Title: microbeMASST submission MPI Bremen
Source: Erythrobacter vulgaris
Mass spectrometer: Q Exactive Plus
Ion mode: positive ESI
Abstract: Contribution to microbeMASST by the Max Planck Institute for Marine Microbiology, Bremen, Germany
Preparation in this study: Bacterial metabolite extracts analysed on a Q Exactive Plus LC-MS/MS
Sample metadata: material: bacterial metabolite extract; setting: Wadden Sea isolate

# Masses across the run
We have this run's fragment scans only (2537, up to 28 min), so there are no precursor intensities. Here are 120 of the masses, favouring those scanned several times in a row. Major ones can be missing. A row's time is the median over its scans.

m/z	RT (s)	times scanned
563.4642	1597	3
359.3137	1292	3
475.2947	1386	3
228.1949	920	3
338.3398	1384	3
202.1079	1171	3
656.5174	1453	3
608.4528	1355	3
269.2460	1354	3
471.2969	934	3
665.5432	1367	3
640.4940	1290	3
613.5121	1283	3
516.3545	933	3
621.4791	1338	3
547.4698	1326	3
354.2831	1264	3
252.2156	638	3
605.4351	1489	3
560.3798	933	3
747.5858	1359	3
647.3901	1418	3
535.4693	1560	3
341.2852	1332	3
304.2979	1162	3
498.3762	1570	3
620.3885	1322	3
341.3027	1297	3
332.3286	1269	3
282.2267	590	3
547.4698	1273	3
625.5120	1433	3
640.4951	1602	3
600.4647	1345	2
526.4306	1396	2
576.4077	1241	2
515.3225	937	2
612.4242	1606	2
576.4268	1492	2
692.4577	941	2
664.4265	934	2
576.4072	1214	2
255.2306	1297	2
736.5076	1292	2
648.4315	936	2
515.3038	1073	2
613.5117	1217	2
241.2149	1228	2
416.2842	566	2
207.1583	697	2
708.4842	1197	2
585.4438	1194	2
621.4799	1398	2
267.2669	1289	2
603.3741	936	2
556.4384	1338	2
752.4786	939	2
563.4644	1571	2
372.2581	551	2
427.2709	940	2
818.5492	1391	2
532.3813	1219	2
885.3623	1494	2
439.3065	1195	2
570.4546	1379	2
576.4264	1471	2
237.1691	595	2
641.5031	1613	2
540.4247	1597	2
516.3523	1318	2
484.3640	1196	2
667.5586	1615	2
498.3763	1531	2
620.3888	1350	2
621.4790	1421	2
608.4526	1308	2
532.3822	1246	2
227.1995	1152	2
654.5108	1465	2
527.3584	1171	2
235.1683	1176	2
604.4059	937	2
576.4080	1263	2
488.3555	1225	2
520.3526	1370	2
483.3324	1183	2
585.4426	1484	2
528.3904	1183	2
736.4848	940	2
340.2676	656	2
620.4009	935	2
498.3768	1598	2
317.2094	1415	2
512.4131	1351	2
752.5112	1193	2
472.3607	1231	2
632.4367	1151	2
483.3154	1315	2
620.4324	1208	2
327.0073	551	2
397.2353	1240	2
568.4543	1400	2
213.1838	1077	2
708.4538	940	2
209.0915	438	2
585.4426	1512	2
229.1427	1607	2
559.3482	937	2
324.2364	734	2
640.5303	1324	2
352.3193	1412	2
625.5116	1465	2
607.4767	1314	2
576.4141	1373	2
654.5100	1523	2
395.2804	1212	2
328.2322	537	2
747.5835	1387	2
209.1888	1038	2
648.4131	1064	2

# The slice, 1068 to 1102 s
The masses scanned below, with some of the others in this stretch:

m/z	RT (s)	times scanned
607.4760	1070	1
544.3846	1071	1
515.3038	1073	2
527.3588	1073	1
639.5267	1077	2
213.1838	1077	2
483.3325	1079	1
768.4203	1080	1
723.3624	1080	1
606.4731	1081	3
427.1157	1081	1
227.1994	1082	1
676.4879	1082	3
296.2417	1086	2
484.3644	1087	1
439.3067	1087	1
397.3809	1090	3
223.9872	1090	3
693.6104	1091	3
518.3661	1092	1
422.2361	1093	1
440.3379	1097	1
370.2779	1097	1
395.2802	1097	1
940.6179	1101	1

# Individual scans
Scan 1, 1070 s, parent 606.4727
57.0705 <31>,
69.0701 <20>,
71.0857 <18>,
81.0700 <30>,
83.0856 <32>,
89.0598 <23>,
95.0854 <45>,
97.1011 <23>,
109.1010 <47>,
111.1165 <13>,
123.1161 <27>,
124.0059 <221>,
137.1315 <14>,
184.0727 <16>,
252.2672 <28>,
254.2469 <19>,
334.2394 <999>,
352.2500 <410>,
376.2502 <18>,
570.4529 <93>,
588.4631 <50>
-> C33H68NO6S+; most likely C33H67NO6S as [M+H]+. No structure assigned. Estimated probability 0.86.
Candidates for C33H67NO6S [M+H]+, with the chance of each: CC(C)CCCCCCCCCCCC(O)C(=O)NC(CS(=O)(=O)O)C(O)CCCCCCCCCCCC(C)C (in silico) (0.07); CCCCCCCCCCCCCCC(O)C(=O)NC(CS(=O)(=O)O)C(O)CCCCCCCCCCCCCC (0.04); not listed (0.89)
Assigned peaks: 588.4631: C33H66NO5S+ loss of H2O; 570.4529: C33H64NO4S+ loss of 2 H2O; 352.2500: C17H38NO4S+; 334.2394: C17H36NO3S+; 124.0059: C2H6NO3S+; 109.1010: C8H13+; 95.0854: C7H11+

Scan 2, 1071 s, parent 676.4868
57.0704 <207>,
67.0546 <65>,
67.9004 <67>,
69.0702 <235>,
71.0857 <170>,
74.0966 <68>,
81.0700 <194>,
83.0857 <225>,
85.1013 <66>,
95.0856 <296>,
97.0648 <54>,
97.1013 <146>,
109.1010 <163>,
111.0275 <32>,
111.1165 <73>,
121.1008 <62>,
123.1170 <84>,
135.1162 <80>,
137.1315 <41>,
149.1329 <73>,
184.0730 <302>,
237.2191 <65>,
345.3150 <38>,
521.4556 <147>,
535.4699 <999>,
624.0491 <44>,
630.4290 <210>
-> Ion formula C36H71NO8P+; adduct and structure open. Estimated probability 1.00.
Assigned peaks: 535.4699: C34H63O4+; 521.4556: C33H61O4+; 184.0730: C5H15NO4P+; 149.1329: C11H17+; 137.1315: C10H17+; 135.1162: C10H15+; 123.1170: C9H15+; 121.1008: C9H13+; 111.1165: C8H15+; 109.1010: C8H13+; 97.1013: C7H13+; 97.0648: C6H9O+; 95.0856: C7H11+; 85.1013: C6H13+; 83.0857: C6H11+; 81.0700: C6H9+; 74.0966: C4H12N+; 71.0857: C5H11+; 69.0702: C5H9+; 67.0546: C5H7+; 57.0704: C4H9+

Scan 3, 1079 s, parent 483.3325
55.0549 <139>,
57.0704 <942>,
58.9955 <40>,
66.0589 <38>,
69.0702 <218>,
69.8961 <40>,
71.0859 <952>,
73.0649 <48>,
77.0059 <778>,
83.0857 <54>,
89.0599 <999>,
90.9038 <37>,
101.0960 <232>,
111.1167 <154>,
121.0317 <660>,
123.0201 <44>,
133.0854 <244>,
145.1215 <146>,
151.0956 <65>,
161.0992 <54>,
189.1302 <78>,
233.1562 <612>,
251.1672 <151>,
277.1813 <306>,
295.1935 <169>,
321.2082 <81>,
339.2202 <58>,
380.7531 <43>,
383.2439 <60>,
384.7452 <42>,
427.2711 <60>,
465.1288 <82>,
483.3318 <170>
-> Tentative composition C24H51O7S+. Estimated probability 0.63.
Assigned peaks: 483.3318: precursor; 427.2711: C20H43O7S+ loss of C4H8; 339.2202: C16H35O5S+; 321.2082: C16H33O4S+; 295.1935: C14H31O4S+; 251.1672: C12H27O3S+; 233.1562: C12H25O2S+; 189.1302: C10H21OS+; 161.0992: C8H17OS+; 151.0956: C6H15O4+; 145.1215: C8H17O2+; 121.0317: C4H9O2S+; 111.1167: C8H15+; 101.0960: C6H13O+; 83.0857: C6H11+; 77.0059: C2H5OS+; 73.0649: C4H9O+; 71.0859: C5H11+; 69.0702: C5H9+; 57.0704: C4H9+; 55.0549: C4H7+

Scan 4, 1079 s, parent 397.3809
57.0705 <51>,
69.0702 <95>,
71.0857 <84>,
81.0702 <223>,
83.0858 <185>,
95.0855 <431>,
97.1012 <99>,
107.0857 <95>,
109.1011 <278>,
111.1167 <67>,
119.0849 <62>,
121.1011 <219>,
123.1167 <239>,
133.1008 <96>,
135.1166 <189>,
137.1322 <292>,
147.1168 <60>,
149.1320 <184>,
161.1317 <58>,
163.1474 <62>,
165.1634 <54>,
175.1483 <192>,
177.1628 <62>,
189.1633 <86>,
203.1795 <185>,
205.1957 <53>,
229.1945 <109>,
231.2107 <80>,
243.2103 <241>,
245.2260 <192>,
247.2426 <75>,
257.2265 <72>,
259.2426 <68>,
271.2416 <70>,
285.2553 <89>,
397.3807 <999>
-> Ion formula C29H49+; adduct and structure open. Estimated probability 0.99.
Assigned peaks: 397.3807: precursor; 271.2416: C20H31+; 259.2426: C19H31+; 257.2265: C19H29+; 247.2426: C18H31+; 245.2260: C18H29+; 243.2103: C18H27+; 231.2107: C17H27+; 229.1945: C17H25+; 205.1957: C15H25+; 203.1795: C15H23+; 189.1633: C14H21+; 177.1628: C13H21+; 175.1483: C13H19+; 165.1634: C12H21+; 163.1474: C12H19+; 161.1317: C12H17+; 149.1320: C11H17+; 147.1168: C11H15+; 137.1322: C10H17+; 135.1166: C10H15+; 133.1008: C10H13+; 123.1167: C9H15+; 121.1011: C9H13+; 119.0849: C9H11+; 111.1167: C8H15+; 109.1011: C8H13+; 107.0857: C8H11+; 97.1012: C7H13+; 95.0855: C7H11+; 83.0858: C6H11+; 81.0702: C6H9+; 71.0857: C5H11+; 69.0702: C5H9+; 57.0705: C4H9+

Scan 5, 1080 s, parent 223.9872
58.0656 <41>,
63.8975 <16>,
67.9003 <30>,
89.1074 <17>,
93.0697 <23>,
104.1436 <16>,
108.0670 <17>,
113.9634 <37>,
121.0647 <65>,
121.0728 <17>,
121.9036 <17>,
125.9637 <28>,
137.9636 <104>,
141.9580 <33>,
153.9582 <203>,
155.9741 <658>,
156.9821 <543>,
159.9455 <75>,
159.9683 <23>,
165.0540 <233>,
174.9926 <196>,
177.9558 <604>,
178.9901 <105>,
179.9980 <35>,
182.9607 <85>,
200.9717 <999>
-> Likely inorganic or metal-containing ion. Estimated probability 0.80.

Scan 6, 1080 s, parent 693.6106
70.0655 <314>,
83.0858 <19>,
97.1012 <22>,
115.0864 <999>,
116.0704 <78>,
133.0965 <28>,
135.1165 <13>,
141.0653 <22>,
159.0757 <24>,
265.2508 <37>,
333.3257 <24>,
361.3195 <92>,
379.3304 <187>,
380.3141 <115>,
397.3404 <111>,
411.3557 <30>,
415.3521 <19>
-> C42H81N2O5+; most likely C42H80N2O5 as [M+H]+. No structure assigned. Estimated probability 0.98.
Candidates for C42H80N2O5 [M+H]+, with the chance of each: CCCCCCCCCCCCCCCC(CC(=O)NC(CCCN)C(=O)O)OC(=O)CCCCCCCCCC1CC1CCCCCC (0.24); CCCCCCCCCC=CCCCCCCCC(=O)OC(CCCCCCCCC)CCCCCCCC(=O)NC(CCCN)C(=O)O (0.03); CCCCCCCCC=CCCCCCCCCC(=O)OC(CCCCCCCCCCCCCCC)CC(=O)NC(CCCN)C(=O)O (in silico) (0.03); not listed (0.70)
Assigned peaks: 397.3404: C23H45N2O3+; 380.3141: C23H42NO3+; 379.3304: C23H43N2O2+; 361.3195: C23H41N2O+; 116.0704: C5H10NO2+; 115.0864: C5H11N2O+; 70.0655: C4H8N+

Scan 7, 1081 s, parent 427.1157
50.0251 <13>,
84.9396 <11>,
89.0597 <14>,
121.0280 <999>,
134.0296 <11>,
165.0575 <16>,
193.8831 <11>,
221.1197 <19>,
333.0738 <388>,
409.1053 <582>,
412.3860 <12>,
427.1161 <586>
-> Tentative composition C26H19O6+. Estimated probability 0.56.
Assigned peaks: 427.1161: precursor; 409.1053: C26H17O5+ loss of H2O; 121.0280: C7H5O2+

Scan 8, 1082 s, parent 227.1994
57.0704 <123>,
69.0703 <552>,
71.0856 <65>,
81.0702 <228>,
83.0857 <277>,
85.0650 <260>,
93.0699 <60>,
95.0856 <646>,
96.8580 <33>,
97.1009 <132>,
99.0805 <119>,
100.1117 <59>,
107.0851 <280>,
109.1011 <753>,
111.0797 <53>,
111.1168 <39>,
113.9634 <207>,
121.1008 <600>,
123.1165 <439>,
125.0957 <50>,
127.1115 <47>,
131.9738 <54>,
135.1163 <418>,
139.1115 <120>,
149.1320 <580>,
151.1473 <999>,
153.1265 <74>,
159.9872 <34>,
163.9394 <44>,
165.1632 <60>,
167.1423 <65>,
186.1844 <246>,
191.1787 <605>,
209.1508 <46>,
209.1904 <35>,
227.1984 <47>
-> C14H27O2+; most likely C14H26O2 as [M+H]+. No structure assigned. Estimated probability 0.95.
Assigned peaks: 227.1984: precursor; 191.1787: C14H23+ loss of 2 H2O; 167.1423: C11H19O+ loss of C3H8O; 165.1632: C12H21+ loss of C2H6O2; 153.1265: C10H17O+ loss of C4H10O; 151.1473: C11H19+ loss of C3H8O2; 149.1320: C11H17+; 139.1115: C9H15O+ loss of C5H12O; 127.1115: C8H15O+; 125.0957: C8H13O+; 123.1165: C9H15+; 121.1008: C9H13+; 111.0797: C7H11O+; 109.1011: C8H13+; 107.0851: C8H11+; 99.0805: C6H11O+; 97.1009: C7H13+; 95.0856: C7H11+; 93.0699: C7H9+; 85.0650: C5H9O+; 83.0857: C6H11+; 81.0702: C6H9+; 71.0856: C5H11+; 69.0703: C5H9+; 57.0704: C4H9+

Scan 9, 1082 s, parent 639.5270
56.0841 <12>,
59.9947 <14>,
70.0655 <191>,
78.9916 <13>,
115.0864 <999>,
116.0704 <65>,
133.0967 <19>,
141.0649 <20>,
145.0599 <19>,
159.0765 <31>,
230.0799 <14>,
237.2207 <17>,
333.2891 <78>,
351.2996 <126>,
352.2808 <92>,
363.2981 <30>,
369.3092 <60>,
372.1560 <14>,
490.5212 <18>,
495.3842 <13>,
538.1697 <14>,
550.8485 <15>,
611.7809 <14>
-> C37H71N2O6+; most likely C37H70N2O6 as [M+H]+. No structure assigned. Estimated probability 0.90.
Assigned peaks: 369.3092: C21H41N2O3+; 351.2996: C21H39N2O2+; 333.2891: C21H37N2O+; 116.0704: C5H10NO2+; 115.0864: C5H11N2O+; 70.0655: C4H8N+

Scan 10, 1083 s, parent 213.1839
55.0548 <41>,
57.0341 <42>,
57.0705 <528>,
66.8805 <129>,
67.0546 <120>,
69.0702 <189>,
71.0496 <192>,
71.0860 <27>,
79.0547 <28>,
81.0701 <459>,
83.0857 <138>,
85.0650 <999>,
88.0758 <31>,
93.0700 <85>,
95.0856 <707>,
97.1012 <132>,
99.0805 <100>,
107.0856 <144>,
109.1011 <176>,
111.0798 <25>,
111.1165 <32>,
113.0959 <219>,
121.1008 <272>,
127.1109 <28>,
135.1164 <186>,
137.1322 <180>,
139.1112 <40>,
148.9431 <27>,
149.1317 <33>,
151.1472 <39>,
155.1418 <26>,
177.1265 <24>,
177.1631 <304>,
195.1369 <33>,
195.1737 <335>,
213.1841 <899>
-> C13H25O2+; most likely C13H24O2 as [M+H]+. No structure assigned. Estimated probability 0.89.
Assigned peaks: 213.1841: precursor; 195.1737: C13H23O+ loss of H2O; 177.1631: C13H21+ loss of 2 H2O; 137.1322: C10H17+ loss of C3H8O2; 135.1164: C10H15+; 113.0959: C7H13O+; 109.1011: C8H13+; 107.0856: C8H11+; 99.0805: C6H11O+; 97.1012: C7H13+; 95.0856: C7H11+; 93.0700: C7H9+; 85.0650: C5H9O+; 83.0857: C6H11+; 81.0701: C6H9+; 71.0496: C4H7O+; 69.0702: C5H9+; 67.0546: C5H7+; 57.0705: C4H9+; 57.0341: C3H5O+; 55.0548: C4H7+

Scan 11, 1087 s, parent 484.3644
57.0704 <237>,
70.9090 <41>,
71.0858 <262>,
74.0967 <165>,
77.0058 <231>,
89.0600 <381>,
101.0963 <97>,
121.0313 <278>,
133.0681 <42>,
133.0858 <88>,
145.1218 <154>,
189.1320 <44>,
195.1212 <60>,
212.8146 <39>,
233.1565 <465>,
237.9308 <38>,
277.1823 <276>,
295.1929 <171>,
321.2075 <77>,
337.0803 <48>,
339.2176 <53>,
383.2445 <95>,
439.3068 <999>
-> Losses from the precursor: C2H7N to 439.3068. Low-mass fragments fit 145.1218 C8H17O2+, 133.0858 C6H13O3+, 101.0963 C6H13O+, 89.0600 C4H9O2+, 74.0967 C4H12N+, 71.0858 C5H11+, 57.0704 C4H9+. No formula scored well. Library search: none.

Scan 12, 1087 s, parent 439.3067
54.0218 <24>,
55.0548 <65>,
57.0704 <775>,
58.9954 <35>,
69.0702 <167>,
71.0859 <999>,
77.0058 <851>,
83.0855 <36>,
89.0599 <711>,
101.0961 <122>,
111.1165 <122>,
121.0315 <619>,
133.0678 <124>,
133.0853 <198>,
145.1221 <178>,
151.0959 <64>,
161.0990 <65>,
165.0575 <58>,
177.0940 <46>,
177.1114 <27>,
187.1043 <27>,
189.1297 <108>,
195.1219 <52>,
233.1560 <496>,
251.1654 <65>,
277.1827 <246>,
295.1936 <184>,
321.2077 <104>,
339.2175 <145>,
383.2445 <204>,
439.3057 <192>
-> C22H47O6S+; most likely C22H46O6S as [M+H]+. No structure assigned. Estimated probability 0.77.
Candidates for C22H46O6S [M+H]+, with the chance of each: CCCCCCCCS(=O)CCOCCOCCOCCOCCOCCCC (in silico) (0.15); not listed (0.85)
Assigned peaks: 439.3057: precursor; 383.2445: C18H39O6S+ loss of C4H8; 321.2077: C16H33O4S+; 295.1936: C14H31O4S+; 277.1827: C14H29O3S+; 233.1560: C12H25O2S+; 195.1219: C8H19O5+; 189.1297: C10H21OS+; 177.0940: C8H17O2S+; 165.0575: C6H13O3S+; 161.0990: C8H17OS+; 151.0959: C6H15O4+; 145.1221: C8H17O2+; 133.0678: C6H13OS+; 121.0315: C4H9O2S+; 111.1165: C8H15+; 101.0961: C6H13O+; 77.0058: C2H5OS+; 71.0859: C5H11+; 69.0702: C5H9+; 57.0704: C4H9+; 55.0548: C4H7+

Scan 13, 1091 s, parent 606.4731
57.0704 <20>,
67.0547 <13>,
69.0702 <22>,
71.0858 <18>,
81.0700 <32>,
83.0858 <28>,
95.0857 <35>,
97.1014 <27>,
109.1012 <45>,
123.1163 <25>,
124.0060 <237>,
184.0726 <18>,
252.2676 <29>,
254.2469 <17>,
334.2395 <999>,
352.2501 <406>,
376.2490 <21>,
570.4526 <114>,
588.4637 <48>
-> C33H68NO6S+; most likely C33H67NO6S as [M+H]+. No structure assigned. Estimated probability 0.86.
Candidates for C33H67NO6S [M+H]+, with the chance of each: CC(C)CCCCCCCCCCCC(O)C(=O)NC(CS(=O)(=O)O)C(O)CCCCCCCCCCCC(C)C (in silico) (0.07); CCCCCCCCCCCCCCC(O)C(=O)NC(CS(=O)(=O)O)C(O)CCCCCCCCCCCCCC (0.04); not listed (0.89)
Assigned peaks: 588.4637: C33H66NO5S+ loss of H2O; 570.4526: C33H64NO4S+ loss of 2 H2O; 352.2501: C17H38NO4S+; 334.2395: C17H36NO3S+; 124.0060: C2H6NO3S+; 109.1012: C8H13+

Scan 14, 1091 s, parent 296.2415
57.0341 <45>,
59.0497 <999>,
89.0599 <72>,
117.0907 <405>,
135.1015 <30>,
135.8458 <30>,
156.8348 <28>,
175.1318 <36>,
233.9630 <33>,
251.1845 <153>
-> C14H34NO5+; most likely C14H30O5 as [M+NH4]+. No structure assigned. Estimated probability 0.71.
Candidates for C14H30O5 [M+NH4]+, with the chance of each: CCOCC(C)OCC(C)OCC(C)OCC(C)O (0.27); 2-[2-[2-(2-ethoxypropoxy)propoxy]propoxy]propan-1-ol, CCOC(C)COC(C)COC(C)COC(C)CO (0.08); CCOCCCOCCCOCCCOCCCO (in silico) (0.03); not listed (0.62)
Assigned peaks: 251.1845: C12H27O5+ loss of C2H7N; 117.0907: C6H13O2+; 89.0599: C4H9O2+; 59.0497: C3H7O+; 57.0341: C3H5O+

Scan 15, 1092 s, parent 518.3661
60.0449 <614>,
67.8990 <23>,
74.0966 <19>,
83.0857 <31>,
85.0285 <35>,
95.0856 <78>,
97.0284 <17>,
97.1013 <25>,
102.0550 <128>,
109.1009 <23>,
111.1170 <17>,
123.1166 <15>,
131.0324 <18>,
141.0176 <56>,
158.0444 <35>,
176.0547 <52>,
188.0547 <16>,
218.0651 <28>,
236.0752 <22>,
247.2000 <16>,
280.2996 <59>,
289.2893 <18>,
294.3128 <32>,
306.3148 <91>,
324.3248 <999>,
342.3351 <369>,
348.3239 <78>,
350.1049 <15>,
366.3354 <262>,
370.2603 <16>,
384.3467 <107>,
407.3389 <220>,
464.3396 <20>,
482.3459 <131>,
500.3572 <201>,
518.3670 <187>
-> Tentative composition C27H52NO8+. Estimated probability 0.65.
Assigned peaks: 518.3670: precursor; 500.3572: C27H50NO7+ loss of H2O; 482.3459: C27H48NO6+ loss of 2 H2O; 407.3389: C25H45NO3+•; 384.3467: C23H46NO3+; 366.3354: C23H44NO2+; 342.3351: C21H44NO2+; 324.3248: C21H42NO+; 306.3148: C21H40N+; 280.2996: C19H38N+; 176.0547: C6H10NO5+; 141.0176: C6H5O4+; 102.0550: C4H8NO2+; 95.0856: C7H11+; 60.0449: C2H6NO+

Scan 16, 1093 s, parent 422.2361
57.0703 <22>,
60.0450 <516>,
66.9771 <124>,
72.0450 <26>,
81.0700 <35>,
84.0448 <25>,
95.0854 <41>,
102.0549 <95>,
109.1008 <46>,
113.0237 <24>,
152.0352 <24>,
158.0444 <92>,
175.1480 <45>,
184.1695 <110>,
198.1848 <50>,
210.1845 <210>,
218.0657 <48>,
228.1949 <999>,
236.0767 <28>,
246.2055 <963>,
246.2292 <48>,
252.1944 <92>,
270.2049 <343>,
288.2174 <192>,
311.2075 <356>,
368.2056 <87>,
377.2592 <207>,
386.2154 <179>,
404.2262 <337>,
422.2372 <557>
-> Tentative composition C19H36NO9+. Estimated probability 0.64.
Assigned peaks: 422.2372: precursor; 404.2262: C19H34NO8+ loss of H2O; 386.2154: C19H32NO7+ loss of 2 H2O; 368.2056: C19H30NO6+ loss of 3 H2O; 311.2075: C17H29NO4+•; 288.2174: C15H30NO4+; 270.2049: C15H28NO3+; 252.1944: C15H26NO2+; 246.2055: C13H28NO3+; 228.1949: C13H26NO2+; 218.0657: C8H12NO6+; 210.1845: C13H24NO+; 198.1848: C12H24NO+; 184.1695: C11H22NO+; 175.1480: C13H19+; 158.0444: C6H8NO4+; 109.1008: C8H13+; 102.0549: C4H8NO2+; 95.0854: C7H11+; 60.0450: C2H6NO+

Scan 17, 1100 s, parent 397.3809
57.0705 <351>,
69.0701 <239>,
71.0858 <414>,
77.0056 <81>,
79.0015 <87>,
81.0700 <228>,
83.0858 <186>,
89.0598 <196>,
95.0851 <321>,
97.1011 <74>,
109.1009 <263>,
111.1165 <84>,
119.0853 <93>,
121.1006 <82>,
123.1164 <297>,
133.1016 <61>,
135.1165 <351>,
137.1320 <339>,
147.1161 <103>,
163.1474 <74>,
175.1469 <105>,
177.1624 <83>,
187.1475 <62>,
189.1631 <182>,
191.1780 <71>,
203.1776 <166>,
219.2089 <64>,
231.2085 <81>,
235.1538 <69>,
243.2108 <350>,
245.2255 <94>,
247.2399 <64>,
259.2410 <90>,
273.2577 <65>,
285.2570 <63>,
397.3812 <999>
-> Ion formula C29H49+; adduct and structure open. Estimated probability 0.94.
Candidates, with the chance of each: 4,4-dimethylcholest-8(14)-en-3beta-ol, CC(C)CCCC(C)C1CCC2=C3CCC4C(C)(C)C(O)CCC4(C)C3CCC21C as [M+H-H2O]+ (0.12); CC(C)CCCC(C)C1CCC2C3CC=C4C(C)(C)CCCC4(C)C3CC(O)C12C as [M+H-H2O]+ (0.06); C=C1C(C)CC(=CC=C2CCCC3(C)C2CCC3C(C)CCCC(C)C)CC1C as [M+H]+ (0.04); CC(C)CCCC(C)C1CCC2C3C(O)C=C4C(C)(C)CCCC4(C)C3CCC12C as [M+H-H2O]+ (0.03); not listed (0.75)
Assigned peaks: 397.3812: precursor; 285.2570: C21H33+; 273.2577: C20H33+; 259.2410: C19H31+; 245.2255: C18H29+; 243.2108: C18H27+; 189.1631: C14H21+; 187.1475: C14H19+; 175.1469: C13H19+; 163.1474: C12H19+; 147.1161: C11H15+; 137.1320: C10H17+; 135.1165: C10H15+; 133.1016: C10H13+; 123.1164: C9H15+; 121.1006: C9H13+; 119.0853: C9H11+; 111.1165: C8H15+; 109.1009: C8H13+; 97.1011: C7H13+; 95.0851: C7H11+; 83.0858: C6H11+; 81.0700: C6H9+; 71.0858: C5H11+; 69.0701: C5H9+; 57.0705: C4H9+

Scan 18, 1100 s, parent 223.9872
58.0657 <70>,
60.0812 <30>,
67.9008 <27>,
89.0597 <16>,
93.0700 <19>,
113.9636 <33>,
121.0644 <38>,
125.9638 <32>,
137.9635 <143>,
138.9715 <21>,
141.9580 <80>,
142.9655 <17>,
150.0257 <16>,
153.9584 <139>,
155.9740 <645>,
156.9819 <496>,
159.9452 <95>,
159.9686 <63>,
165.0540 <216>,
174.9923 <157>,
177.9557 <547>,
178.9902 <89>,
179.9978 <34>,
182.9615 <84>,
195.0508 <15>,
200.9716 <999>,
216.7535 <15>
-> Likely inorganic or metal-containing ion. Estimated probability 0.80.

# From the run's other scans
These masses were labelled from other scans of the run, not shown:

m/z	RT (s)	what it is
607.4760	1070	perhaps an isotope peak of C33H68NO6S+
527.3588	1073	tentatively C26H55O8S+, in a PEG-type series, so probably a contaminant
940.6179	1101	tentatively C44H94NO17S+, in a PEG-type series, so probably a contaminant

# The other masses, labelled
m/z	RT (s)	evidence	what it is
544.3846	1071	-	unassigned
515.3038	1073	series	likely a PEG-type polymer or detergent, in a series with steps of C2H4O
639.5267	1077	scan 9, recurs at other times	probably C37H70N2O6 [M+H]+ (perhaps background, or a peak's tail)
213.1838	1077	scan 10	probably C13H24O2 [M+H]+
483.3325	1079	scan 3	tentatively C24H51O7S+, in a PEG-type series, so probably a contaminant
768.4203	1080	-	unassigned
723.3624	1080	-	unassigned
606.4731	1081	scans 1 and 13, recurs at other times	probably C33H67NO6S [M+H]+ (perhaps background, or a peak's tail)
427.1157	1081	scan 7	tentatively C26H19O6+
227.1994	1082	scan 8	probably C14H26O2 [M+H]+
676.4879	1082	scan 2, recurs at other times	C36H71NO8P+ (perhaps background, or a peak's tail)
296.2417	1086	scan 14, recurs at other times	probably C14H30O5 [M+NH4]+ (perhaps background, or a peak's tail)
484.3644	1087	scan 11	unassigned
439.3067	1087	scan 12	probably C22H46O6S [M+H]+, in a PEG-type series, so probably a contaminant
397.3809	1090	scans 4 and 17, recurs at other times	C29H49+ (perhaps background, or a peak's tail)
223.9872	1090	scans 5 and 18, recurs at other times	probably an inorganic or metal-containing ion (perhaps background, or a peak's tail)
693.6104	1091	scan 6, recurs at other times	probably C42H80N2O5 [M+H]+ (perhaps background, or a peak's tail)
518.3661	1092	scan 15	tentatively C27H52NO8+
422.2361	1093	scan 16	tentatively C19H36NO9+
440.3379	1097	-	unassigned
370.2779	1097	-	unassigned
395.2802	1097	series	likely a PEG-type polymer or detergent, in a series with steps of C2H4O